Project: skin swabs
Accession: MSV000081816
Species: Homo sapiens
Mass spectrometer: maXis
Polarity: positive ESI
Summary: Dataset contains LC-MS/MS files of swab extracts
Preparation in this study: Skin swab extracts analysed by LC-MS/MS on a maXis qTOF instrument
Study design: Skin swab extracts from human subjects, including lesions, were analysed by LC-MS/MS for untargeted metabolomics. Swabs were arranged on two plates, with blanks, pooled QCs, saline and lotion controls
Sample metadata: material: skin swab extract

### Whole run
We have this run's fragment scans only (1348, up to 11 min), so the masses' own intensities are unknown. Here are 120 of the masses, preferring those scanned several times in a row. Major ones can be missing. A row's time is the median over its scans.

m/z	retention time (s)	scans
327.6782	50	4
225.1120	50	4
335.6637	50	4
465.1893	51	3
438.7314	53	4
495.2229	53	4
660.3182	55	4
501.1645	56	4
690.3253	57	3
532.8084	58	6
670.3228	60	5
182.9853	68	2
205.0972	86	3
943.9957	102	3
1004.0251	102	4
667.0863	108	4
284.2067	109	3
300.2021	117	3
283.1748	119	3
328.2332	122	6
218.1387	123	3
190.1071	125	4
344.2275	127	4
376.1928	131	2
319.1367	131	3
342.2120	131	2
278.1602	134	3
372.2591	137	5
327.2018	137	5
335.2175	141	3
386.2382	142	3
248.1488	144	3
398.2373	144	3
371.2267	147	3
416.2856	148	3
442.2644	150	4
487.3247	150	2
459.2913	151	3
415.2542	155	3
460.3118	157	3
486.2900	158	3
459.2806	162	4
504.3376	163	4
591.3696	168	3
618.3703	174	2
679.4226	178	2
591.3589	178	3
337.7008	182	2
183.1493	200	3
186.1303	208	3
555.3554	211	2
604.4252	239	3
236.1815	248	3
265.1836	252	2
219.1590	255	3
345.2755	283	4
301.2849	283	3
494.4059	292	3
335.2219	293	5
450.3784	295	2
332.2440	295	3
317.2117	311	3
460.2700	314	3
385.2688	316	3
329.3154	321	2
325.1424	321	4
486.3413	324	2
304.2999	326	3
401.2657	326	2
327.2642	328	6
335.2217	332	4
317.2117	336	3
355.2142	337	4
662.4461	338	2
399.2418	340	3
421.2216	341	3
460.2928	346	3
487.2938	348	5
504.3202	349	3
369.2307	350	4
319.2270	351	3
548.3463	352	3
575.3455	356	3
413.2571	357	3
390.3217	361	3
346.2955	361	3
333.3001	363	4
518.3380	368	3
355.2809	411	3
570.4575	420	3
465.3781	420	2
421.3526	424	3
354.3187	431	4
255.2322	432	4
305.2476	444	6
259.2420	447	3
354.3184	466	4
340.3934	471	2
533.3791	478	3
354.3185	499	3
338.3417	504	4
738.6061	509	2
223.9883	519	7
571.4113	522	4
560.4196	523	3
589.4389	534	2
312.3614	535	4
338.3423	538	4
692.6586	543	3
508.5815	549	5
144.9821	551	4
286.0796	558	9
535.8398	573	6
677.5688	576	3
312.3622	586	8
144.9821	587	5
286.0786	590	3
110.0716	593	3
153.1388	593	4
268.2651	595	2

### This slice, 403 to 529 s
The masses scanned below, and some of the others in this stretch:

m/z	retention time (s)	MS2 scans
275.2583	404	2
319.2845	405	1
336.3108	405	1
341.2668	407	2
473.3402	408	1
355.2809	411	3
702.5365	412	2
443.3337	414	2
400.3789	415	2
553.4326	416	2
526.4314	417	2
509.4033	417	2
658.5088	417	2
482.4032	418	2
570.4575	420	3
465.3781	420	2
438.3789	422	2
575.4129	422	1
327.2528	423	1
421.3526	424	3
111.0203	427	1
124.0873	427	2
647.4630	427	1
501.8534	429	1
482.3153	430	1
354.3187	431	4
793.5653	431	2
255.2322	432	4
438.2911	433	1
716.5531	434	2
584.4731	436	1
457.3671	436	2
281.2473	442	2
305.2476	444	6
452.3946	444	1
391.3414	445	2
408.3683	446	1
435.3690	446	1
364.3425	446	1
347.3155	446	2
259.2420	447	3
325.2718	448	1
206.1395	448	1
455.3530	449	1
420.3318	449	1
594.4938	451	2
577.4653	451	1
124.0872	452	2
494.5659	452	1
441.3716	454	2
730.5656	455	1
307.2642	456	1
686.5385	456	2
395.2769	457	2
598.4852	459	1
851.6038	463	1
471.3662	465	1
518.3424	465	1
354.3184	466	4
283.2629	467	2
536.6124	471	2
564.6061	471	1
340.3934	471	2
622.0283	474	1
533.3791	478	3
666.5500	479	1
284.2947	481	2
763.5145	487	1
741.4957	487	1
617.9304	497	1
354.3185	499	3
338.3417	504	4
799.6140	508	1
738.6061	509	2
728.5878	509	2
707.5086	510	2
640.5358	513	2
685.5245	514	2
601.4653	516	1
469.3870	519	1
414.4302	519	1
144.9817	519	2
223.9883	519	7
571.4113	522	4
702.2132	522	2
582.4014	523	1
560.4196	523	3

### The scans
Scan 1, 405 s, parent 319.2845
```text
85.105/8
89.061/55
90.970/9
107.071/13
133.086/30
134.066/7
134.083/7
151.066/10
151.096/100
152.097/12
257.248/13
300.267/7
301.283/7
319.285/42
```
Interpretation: [M+H]+ of C18H38O4; a weak lead is Triethylene Glycol Monododecyl Ether, CCCCCCCCCCCCOCCOCCOCCO or something close to it. Estimated probability 0.67. Likely class: Organooxygen compounds.
Assigned peaks: 107.071: C4H11O3+; 151.096: C6H15O4+ (loss of C12H24); 257.248: C16H33O2+ (loss of C2H6O2); 319.285: C18H39O4+ (precursor)

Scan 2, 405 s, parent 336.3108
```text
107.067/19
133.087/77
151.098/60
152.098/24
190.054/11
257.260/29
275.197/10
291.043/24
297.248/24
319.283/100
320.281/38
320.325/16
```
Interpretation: Comes out with scan 1, and the two masses fit one molecule, C18H38O4, as [M+H]+ there and [M+NH4]+ here. That would make the ion C18H42NO4+.
Assigned peaks: 151.098: C6H15O4+ (loss of C12H27N); 319.283: C18H39O4+ (loss of NH3); 320.281: C17H38NO4+ (loss of CH4)

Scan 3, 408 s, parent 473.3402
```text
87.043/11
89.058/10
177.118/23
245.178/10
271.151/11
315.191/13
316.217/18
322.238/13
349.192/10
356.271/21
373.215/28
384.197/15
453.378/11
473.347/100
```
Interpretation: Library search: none. Formula: undetermined. Small ions: 89.058 C4H9O2+, 87.043 C4H7O2+.

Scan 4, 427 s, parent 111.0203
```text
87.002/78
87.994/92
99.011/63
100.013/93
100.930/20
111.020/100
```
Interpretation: Ion formula probably C2H8O3P+. Some main peaks are unassigned, so the spectrum may be mixed.

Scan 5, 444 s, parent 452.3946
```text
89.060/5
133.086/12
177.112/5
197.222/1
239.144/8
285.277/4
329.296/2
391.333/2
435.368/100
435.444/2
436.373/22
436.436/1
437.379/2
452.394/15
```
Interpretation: [M+NH4]+ of C24H50O6; a weak lead is CCCCCCCCCCCCCCOCCOCCOCCOCCOCCO or something close to it. Estimated probability 0.53.
Assigned peaks: 435.368: C24H51O6+ (loss of NH3); 452.394: C24H54NO6+ (precursor)

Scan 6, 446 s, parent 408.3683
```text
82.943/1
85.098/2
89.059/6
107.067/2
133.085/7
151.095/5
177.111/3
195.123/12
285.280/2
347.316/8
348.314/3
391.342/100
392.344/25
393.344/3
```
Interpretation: [M+NH4]+ of C22H46O5; a weak lead is 2-[2-[2-(2-tetradecoxyethoxy)ethoxy]ethoxy]ethanol, CCCCCCCCCCCCCCOCCOCCOCCOCCO or something close to it. Estimated probability 0.62. Likely class: Organooxygen compounds.
Assigned peaks: 151.095: C6H15O4+; 195.123: C8H19O5+; 347.316: C20H43O4+ (loss of C2H7NO); 391.342: C22H47O5+ (loss of NH3)

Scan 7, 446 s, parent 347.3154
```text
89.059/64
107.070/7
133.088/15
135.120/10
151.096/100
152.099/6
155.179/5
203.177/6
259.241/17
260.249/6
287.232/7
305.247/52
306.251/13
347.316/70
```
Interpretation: Ion C20H43O4+, likely [M+H]+ of C20H42O4; structure open. Estimated probability 0.86. Likely class: Organooxygen compounds.
Candidates for C20H42O4 [M+H]+, with the chance of each: 0.44 2-[2-(2-tetradecoxyethoxy)ethoxy]ethanol, CCCCCCCCCCCCCCOCCOCCOCCO; 0.03 2-[2-(2-tetradecan-7-yloxyethoxy)ethoxy]ethanol, CCCCCCCC(CCCCCC)OCCOCCOCCO; 0.03 2-[2-(2-tetradecan-5-yloxyethoxy)ethoxy]ethanol, CCCCCCCCCC(CCCC)OCCOCCOCCO; 0.50 none of these
Assigned peaks: 107.070: C4H11O3+; 151.096: C6H15O4+ (loss of C14H28); 155.179: C11H23+ (loss of C9H20O4); 259.241: C19H31+; 347.316: C20H43O4+ (precursor)

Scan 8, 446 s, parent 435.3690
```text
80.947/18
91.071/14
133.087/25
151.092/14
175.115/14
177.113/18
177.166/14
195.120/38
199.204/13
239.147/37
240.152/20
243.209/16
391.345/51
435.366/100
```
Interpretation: Elutes with scan 5, and the two masses fit one molecule, C24H50O6, as [M+NH4]+ there and [M+H]+ here. That would make the ion C24H51O6+.

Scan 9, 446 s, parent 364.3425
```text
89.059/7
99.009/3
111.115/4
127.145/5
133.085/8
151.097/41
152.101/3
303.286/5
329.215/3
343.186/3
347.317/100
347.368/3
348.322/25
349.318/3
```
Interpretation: Appears at about the same time as scan 7, and together they fit one molecule, C20H42O4, as [M+H]+ there and [M+NH4]+ here. The ion is then C20H46NO4+.
Assigned peaks: 151.097: C6H15O4+; 303.286: C18H39O3+ (loss of C2H7NO); 347.317: C20H43O4+ (loss of NH3)

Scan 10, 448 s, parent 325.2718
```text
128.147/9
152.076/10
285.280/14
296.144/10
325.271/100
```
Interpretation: Ion formula C18H38NaO3+; adduct and structure open. This ion alone may not settle the call.

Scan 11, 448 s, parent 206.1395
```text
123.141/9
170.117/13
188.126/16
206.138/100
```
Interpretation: [M+H]+ of C9H19NO4; a weak lead is Dexpanthenol, CC(C)(CO)C(O)C(=O)NCCCO or something close to it. Estimated probability 0.53.
Candidates for C9H19NO4 [M+H]+, with the chance of each: 0.43 Dexpanthenol, CC(C)(CO)C(O)C(=O)NCCCO; 0.10 2-(hydroxymethyl)-6-propylpiperidine-3,4,5-triol, CCCC1NC(CO)C(O)C(O)C1O; 0.47 none of these
Assigned peaks: 170.117: C9H16NO2+ (loss of 2 H2O); 188.126: C9H18NO3+ (loss of H2O); 206.138: C9H20NO4+ (precursor)

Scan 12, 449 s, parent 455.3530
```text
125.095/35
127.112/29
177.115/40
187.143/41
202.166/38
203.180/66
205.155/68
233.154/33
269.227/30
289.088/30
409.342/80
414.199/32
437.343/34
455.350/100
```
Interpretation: Ion formula C30H47O3+; adduct and structure open. Some main peaks are unassigned, so the spectrum may be mixed.

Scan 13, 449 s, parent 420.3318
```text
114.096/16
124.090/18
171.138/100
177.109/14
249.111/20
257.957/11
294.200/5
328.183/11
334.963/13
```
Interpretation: [M+NH4]+ of C22H42O6, probably Triethylene glycol bis(2-ethylhexanoate), CCCCC(CC)C(=O)OCCOCCOCCOC(=O)C(CC)CCCC. This scan alone may not settle the call. Estimated probability 0.71.
Candidates for C22H42O6 [M+NH4]+, with the chance of each: 0.71 Triethylene glycol bis(2-ethylhexanoate), CCCCC(CC)C(=O)OCCOCCOCCOC(=O)C(CC)CCCC; 0.29 none of these
Assigned peaks: 171.138: C10H19O2+ (*CCOC(=O)C(CC)CCCC)

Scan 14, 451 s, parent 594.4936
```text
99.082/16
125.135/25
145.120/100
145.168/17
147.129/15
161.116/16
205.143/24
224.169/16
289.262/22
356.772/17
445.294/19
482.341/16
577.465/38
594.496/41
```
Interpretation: Ion formula C32H68NO8+; adduct and structure open. This scan alone may not settle the call. Some main peaks are unassigned, so the spectrum may be mixed.

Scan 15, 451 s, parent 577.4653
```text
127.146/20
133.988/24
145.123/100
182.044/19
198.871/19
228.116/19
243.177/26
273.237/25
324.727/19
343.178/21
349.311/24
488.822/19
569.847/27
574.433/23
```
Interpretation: Ion formula probably C32H65O8+. This ion alone may not settle the call. Some main peaks are unassigned, so the spectrum may be mixed.

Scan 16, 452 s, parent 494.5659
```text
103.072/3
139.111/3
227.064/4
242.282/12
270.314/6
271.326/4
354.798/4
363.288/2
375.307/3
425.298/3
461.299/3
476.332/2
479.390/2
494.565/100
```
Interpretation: Ion formula probably C34H72N+.

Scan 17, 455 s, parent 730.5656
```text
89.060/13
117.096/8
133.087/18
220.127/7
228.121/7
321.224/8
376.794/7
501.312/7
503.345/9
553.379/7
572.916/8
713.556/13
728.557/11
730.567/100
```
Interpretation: Ion formula probably C37H80NO12+.

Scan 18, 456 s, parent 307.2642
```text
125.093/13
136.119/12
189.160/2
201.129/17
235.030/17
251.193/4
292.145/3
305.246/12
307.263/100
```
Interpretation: Ion formula C20H35O2+; adduct and structure open. This scan alone may not settle the call.

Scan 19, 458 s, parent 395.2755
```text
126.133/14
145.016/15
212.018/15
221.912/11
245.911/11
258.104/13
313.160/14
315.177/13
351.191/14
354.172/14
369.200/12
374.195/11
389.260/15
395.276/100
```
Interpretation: Ion formula C21H40NaO5+; adduct and structure open. This ion alone may not settle the call. Some main peaks are unassigned, so the spectrum may be mixed.

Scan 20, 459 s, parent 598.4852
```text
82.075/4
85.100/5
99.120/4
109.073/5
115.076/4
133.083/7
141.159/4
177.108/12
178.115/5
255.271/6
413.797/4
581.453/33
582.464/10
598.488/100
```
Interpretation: Ion formula probably C31H68NO9+. This scan alone may not settle the call.

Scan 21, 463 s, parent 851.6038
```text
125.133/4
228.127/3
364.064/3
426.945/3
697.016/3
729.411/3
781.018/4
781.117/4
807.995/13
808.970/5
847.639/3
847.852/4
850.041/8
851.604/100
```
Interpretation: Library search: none. Formula: undetermined. Small ions: 125.133 C9H17+.

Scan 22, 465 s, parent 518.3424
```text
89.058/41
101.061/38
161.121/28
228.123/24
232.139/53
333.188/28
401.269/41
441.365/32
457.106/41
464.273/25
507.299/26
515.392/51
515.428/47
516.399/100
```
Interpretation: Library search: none. Formula: undetermined. Small ions: 101.061 C5H9O2+, 89.058 C4H9O2+.

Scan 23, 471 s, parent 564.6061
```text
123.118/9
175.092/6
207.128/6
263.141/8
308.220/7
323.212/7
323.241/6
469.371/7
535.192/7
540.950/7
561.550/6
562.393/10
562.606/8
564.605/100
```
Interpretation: Ion formula probably C38H78NO+. This scan alone may not settle the call.

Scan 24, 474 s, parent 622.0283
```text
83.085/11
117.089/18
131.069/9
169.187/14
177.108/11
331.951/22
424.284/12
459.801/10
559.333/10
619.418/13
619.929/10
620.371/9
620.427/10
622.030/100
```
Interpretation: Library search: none. Formula: undetermined. Small ions: 83.085 C6H11+.

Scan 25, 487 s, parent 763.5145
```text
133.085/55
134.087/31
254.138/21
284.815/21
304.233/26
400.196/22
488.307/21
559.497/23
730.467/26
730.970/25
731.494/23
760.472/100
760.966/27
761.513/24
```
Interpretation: Ion formula probably C42H77NaO8P+. This ion alone may not settle the call.

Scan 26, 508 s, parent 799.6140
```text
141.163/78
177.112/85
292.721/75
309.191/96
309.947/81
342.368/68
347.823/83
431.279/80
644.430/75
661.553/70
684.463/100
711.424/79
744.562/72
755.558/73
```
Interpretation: Ion formula probably C42H87O13+. This ion alone may not settle the call.

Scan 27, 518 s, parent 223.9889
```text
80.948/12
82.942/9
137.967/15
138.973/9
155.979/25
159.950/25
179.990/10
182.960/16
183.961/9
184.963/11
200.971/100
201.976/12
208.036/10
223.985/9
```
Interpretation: Reads as inorganic or metal-containing ion. This scan alone may not settle the call. Estimated probability 0.75.

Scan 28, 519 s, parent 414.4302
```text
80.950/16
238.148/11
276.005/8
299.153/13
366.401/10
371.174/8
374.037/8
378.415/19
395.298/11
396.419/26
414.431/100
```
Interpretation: Ion formula probably C26H56NO2+.

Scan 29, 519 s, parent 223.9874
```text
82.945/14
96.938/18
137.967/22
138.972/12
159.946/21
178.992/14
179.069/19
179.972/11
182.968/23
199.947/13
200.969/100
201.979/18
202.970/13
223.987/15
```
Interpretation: Reads as inorganic or metal-containing ion. This scan alone may not settle the call. Estimated probability 0.75.

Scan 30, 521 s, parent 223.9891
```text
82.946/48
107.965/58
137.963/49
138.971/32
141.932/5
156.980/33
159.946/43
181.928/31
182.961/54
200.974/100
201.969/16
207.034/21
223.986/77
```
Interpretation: Reads as inorganic or metal-containing ion. This scan alone may not settle the call. Estimated probability 0.77.

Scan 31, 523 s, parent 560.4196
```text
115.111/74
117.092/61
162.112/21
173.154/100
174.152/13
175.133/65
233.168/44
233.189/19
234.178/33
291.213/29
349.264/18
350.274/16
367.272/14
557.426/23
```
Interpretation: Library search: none. Formula: undetermined.

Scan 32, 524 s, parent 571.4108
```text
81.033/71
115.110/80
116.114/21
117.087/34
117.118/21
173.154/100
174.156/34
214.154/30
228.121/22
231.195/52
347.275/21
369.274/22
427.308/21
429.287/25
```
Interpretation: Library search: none. Formula: undetermined.

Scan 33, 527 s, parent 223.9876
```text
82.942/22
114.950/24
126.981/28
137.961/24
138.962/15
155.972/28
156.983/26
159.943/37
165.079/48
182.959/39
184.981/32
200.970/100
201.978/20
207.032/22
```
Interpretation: Reads as inorganic or metal-containing ion. This scan alone may not settle the call. Estimated probability 0.77.

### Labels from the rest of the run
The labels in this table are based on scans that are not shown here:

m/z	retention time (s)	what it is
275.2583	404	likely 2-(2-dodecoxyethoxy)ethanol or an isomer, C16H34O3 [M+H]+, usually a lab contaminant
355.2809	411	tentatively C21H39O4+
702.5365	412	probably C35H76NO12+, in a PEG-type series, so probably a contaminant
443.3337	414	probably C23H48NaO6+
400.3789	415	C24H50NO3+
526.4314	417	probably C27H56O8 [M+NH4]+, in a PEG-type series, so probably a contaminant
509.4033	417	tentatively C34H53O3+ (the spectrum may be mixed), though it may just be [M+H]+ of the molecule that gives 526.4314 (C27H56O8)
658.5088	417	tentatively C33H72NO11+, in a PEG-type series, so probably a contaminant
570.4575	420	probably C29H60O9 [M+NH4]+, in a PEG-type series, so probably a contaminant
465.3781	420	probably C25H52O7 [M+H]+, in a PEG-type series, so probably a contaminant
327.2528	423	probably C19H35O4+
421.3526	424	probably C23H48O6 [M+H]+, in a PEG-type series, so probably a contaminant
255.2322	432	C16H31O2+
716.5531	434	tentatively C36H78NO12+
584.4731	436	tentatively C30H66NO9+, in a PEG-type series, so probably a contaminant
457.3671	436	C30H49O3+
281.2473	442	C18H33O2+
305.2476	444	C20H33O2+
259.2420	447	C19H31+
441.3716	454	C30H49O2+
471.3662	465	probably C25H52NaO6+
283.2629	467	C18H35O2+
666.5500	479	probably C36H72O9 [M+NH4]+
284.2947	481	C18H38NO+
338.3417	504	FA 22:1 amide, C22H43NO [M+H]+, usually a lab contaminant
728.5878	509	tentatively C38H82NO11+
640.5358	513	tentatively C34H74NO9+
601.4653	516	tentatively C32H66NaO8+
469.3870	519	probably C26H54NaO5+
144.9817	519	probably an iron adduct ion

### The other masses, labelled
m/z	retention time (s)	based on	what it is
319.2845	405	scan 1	tentatively Triethylene Glycol Monododecyl Ether or an isomer, C18H38O4 [M+H]+, usually a lab contaminant
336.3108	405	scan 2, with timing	probably [M+NH4]+ of the molecule that gives 319.2845 (tentatively Triethylene Glycol Monododecyl Ether or an isomer), usually a lab contaminant
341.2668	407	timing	probably [M+Na]+ of the molecule that gives 319.2845 (tentatively Triethylene Glycol Monododecyl Ether or an isomer), usually a lab contaminant
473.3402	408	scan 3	not assigned
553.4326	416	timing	probably [M+H]+ of the molecule that gives 570.4575 (C29H60O9), in a PEG-type series, so probably a contaminant
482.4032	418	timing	probably [M+NH4]+ of the molecule that gives 465.3781 (C25H52O7), in a PEG-type series, so probably a contaminant
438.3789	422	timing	probably [M+NH4]+ of the molecule that gives 421.3526 (C23H48O6), in a PEG-type series, so probably a contaminant
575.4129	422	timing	probably [M+Na]+ of the molecule that gives 570.4575 (C29H60O9), in a PEG-type series, so probably a contaminant
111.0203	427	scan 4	tentatively C2H8O3P+ (the spectrum may be mixed)
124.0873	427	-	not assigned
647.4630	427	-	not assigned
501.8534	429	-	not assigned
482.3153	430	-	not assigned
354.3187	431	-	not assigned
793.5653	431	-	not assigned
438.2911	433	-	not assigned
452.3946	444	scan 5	tentatively CCCCCCCCCCCCCCOCCOCCOCCOCCOCCO or an isomer, C24H50O6 [M+NH4]+, usually a lab contaminant
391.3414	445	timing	probably [M+H]+ of the molecule that gives 408.3683 (C22H46O5), usually a lab contaminant
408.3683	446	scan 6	tentatively 2-[2-[2-(2-tetradecoxyethoxy)ethoxy]ethoxy]ethanol or an isomer, C22H46O5 [M+NH4]+, usually a lab contaminant
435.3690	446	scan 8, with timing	probably [M+H]+ of the molecule that gives 452.3946 (tentatively CCCCCCCCCCCCCCOCCOCCOCCOCCOCCO or an isomer), usually a lab contaminant
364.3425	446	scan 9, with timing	probably [M+NH4]+ of the molecule that gives 347.3155 (C20H42O4), in a PEG-type series, so probably a contaminant
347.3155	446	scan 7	probably C20H42O4 [M+H]+, in a PEG-type series, so probably a contaminant
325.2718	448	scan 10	probably C18H38NaO3+
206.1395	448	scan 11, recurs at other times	tentatively Dexpanthenol or an isomer, C9H19NO4 [M+H]+ (perhaps background, or a peak's tail)
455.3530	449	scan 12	probably C30H47O3+ (the spectrum may be mixed)
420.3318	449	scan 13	likely Triethylene glycol bis(2-ethylhexanoate), C22H42O6 [M+NH4]+, usually a lab contaminant
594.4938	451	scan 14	probably C32H68NO8+ (the spectrum may be mixed)
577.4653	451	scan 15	tentatively C32H65O8+ (the spectrum may be mixed)
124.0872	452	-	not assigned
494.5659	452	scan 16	tentatively C34H72N+
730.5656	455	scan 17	tentatively C37H80NO12+
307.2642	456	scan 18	probably C20H35O2+
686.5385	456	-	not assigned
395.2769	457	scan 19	probably C21H40NaO5+ (the spectrum may be mixed)
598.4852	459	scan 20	tentatively C31H68NO9+
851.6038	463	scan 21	not assigned
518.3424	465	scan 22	not assigned
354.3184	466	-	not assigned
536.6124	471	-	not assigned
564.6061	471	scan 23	tentatively C38H78NO+
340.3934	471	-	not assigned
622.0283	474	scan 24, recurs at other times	not assigned (perhaps background, or a peak's tail)
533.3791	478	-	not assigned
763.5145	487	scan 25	tentatively C42H77NaO8P+
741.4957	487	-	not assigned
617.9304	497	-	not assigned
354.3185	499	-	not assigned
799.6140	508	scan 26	tentatively C42H87O13+
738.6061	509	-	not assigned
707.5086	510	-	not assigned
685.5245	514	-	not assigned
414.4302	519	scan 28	tentatively C26H56NO2+
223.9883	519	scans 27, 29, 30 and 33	probably an inorganic or metal-containing ion
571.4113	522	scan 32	not assigned
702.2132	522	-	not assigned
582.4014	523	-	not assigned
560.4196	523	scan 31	not assigned

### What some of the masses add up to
- At 405 s, 3 masses probably come from one molecule, tentatively Triethylene Glycol Monododecyl Ether or an isomer (C18H38O4), usually a lab contaminant: 319.2845 [M+H]+, 341.2668 [M+Na]+ and 336.3108 [M+NH4]+.
- At 420 s, 3 masses probably come from one molecule, C29H60O9, in a PEG-type series, so probably a contaminant: 570.4575 [M+NH4]+, 553.4326 [M+H]+ and 575.4129 [M+Na]+.
- At 420 s, 2 masses probably come from one molecule, C25H52O7, in a PEG-type series, so probably a contaminant: 465.3781 [M+H]+ and 482.4032 [M+NH4]+.
- At 424 s, 2 masses probably come from one molecule, C23H48O6, in a PEG-type series, so probably a contaminant: 421.3526 [M+H]+ and 438.3789 [M+NH4]+.
- At 444 s, 2 masses probably come from one molecule, tentatively CCCCCCCCCCCCCCOCCOCCOCCOCCOCCO or an isomer (C24H50O6), usually a lab contaminant: 452.3946 [M+NH4]+ and 435.3690 [M+H]+.
- At 446 s, 2 masses probably come from one molecule, tentatively 2-[2-[2-(2-tetradecoxyethoxy)ethoxy]ethoxy]ethanol or an isomer (C22H46O5), usually a lab contaminant: 408.3683 [M+NH4]+ and 391.3414 [M+H]+.
- At 446 s, 2 masses probably come from one molecule, C20H42O4, in a PEG-type series, so probably a contaminant: 347.3155 [M+H]+ and 364.3425 [M+NH4]+.